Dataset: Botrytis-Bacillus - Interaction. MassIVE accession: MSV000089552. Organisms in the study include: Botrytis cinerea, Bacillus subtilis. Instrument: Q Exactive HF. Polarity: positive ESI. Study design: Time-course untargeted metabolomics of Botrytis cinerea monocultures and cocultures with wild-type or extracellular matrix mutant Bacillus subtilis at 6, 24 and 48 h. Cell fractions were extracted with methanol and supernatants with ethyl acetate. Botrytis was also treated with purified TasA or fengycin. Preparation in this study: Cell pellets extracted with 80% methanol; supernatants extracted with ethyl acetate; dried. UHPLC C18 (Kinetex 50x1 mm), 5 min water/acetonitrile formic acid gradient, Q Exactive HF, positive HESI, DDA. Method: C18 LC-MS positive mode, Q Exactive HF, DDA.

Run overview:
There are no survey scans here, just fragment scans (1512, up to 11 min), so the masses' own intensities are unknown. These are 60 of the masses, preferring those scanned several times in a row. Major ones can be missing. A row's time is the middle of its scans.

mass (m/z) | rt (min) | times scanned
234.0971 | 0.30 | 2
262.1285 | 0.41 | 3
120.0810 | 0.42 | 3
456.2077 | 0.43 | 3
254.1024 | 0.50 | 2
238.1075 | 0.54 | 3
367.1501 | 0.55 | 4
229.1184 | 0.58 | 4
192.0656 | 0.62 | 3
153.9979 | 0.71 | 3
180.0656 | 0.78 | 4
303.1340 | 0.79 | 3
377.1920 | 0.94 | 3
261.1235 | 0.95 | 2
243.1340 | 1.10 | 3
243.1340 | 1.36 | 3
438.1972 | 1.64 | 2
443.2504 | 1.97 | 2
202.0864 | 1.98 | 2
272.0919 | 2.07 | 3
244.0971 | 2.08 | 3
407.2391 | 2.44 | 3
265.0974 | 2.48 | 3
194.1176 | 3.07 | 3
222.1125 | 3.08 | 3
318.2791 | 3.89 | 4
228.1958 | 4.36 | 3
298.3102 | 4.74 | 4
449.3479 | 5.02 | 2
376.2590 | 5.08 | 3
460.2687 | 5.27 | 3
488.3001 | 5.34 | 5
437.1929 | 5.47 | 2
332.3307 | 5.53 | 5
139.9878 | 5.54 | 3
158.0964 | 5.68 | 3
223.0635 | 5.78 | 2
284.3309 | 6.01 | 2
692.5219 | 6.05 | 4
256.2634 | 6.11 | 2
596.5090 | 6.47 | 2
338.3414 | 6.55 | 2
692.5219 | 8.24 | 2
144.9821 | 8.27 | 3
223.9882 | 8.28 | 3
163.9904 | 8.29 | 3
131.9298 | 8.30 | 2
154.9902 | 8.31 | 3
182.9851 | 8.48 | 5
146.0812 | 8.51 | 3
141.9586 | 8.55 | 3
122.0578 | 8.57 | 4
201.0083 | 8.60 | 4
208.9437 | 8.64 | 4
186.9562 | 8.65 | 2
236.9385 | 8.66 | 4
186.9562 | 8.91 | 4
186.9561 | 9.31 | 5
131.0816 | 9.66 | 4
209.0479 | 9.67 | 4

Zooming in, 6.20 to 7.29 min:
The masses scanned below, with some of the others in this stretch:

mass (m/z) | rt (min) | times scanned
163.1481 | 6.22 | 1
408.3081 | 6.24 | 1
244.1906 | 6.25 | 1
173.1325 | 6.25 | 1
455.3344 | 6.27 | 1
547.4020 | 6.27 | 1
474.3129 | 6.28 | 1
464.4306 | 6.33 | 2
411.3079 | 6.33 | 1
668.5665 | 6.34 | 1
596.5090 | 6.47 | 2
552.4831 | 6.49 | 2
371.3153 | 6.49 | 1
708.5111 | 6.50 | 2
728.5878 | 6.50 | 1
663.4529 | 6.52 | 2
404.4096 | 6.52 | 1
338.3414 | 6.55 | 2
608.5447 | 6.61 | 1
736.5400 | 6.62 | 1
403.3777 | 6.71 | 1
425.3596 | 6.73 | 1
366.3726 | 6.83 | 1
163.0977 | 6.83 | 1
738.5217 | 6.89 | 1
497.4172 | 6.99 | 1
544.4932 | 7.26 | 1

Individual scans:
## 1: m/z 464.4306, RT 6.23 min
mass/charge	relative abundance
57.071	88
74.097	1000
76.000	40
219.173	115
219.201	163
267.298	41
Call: The ion is C26H58NO5+. This scan alone may not settle the call.

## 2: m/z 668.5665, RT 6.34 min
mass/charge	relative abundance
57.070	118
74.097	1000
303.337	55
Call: Small ions: 74.097 C4H12N+, 57.070 C4H9+.

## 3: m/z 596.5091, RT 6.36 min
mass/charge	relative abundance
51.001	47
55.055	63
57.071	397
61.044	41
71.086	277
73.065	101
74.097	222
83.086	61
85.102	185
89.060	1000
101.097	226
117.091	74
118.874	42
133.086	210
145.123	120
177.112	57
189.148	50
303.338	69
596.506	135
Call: Best ion formula, uncertain: C32H70NO8+.

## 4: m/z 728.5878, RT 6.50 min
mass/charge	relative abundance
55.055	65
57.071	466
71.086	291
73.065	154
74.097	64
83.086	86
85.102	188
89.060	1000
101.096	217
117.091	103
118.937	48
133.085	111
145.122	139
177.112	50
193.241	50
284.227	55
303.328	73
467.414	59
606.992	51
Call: Tentatively CCCCCCCCCCCCCCCCCCOCCOCCOCCOCCOCCOCCOCCOCCOCCOCCO or a related isomer (C38H78O11, [M+NH4]+).

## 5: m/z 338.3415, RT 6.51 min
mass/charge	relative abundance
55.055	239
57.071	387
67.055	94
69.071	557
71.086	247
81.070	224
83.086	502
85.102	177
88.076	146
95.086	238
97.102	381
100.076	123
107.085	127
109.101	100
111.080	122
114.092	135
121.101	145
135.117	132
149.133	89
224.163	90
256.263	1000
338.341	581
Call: C22H44NO+; most likely C22H43NO as [M+H]+. No structure assigned.

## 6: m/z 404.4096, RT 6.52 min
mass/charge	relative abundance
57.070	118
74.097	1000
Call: Small ions: 74.097 C4H12N+, 57.070 C4H9+.

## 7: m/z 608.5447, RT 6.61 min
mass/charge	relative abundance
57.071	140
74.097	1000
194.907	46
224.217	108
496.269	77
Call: Small ions: 74.097 C4H12N+, 57.071 C4H9+.

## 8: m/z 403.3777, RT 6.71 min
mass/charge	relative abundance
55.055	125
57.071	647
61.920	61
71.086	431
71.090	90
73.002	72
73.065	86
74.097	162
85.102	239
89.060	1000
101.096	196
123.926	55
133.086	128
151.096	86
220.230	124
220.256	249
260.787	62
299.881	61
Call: Tentatively 2-[2-(2-octadecoxyethoxy)ethoxy]ethanol, CCCCCCCCCCCCCCCCCCOCCOCCOCCO or a related isomer (C24H50O4, [M+H]+).

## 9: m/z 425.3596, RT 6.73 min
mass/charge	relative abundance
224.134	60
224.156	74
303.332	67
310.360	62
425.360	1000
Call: Appears at about the same time as scan 8, and together they fit one molecule, C24H50O4, as [M+H]+ there and [M+Na]+ here. That would make the ion C24H50NaO4+.

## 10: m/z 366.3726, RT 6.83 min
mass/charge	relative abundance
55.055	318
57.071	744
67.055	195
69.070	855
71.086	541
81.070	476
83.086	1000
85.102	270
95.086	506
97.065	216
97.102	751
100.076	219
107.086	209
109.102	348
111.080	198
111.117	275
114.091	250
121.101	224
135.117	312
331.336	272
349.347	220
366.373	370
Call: Precursor loses NH3 to 349.347, H2O + NH3 to 331.336. C24H48NO+; most likely C24H47NO as [M+H]+. No structure assigned.

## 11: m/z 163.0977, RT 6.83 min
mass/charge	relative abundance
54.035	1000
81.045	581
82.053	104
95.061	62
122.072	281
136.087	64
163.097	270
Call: C8H11N4+; most likely C8H10N4 as [M+H]+. No structure assigned.

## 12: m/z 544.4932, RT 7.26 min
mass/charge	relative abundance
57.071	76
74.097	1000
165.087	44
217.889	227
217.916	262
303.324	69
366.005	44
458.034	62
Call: Small ions: 74.097 C4H12N+, 57.071 C4H9+. Candidate ion formulas, none certain: C32H66NO5+, score 0.71.

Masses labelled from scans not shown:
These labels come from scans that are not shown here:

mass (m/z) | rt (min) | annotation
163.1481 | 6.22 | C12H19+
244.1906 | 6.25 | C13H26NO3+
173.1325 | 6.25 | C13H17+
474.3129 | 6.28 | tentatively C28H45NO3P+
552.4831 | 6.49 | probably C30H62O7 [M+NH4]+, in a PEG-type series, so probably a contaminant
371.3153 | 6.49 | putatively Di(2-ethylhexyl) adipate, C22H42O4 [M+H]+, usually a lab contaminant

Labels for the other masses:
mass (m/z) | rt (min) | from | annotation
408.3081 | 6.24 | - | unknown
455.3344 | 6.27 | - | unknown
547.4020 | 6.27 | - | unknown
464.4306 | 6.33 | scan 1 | probably C26H58NO5+, in a PEG-type series, so probably a contaminant
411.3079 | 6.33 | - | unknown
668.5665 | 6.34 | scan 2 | unknown
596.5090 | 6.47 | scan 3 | tentatively C32H70NO8+, in a PEG-type series, so probably a contaminant
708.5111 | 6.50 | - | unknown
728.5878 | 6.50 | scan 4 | tentatively CCCCCCCCCCCCCCCCCCOCCOCCOCCOCCOCCOCCOCCOCCOCCOCCO or an isomer, C38H78O11 [M+NH4]+, usually a lab contaminant
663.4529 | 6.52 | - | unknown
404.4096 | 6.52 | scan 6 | unknown
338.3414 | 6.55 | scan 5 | probably C22H43NO [M+H]+
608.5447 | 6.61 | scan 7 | unknown
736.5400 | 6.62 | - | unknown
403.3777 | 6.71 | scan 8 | tentatively 2-[2-(2-octadecoxyethoxy)ethoxy]ethanol or an isomer, C24H50O4 [M+H]+, usually a lab contaminant
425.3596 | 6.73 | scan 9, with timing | probably [M+Na]+ of the molecule that gives 403.3777 (tentatively 2-[2-(2-octadecoxyethoxy)ethoxy]ethanol or an isomer), usually a lab contaminant
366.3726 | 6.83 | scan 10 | probably C24H47NO [M+H]+
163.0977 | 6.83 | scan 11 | probably C8H10N4 [M+H]+
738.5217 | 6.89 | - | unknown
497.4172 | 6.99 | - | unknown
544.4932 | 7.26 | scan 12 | unknown

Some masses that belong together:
- At 6.71 min, 2 masses probably come from one molecule, tentatively 2-[2-(2-octadecoxyethoxy)ethoxy]ethanol or an isomer (C24H50O4), usually a lab contaminant: 403.3777 [M+H]+ and 425.3596 [M+Na]+.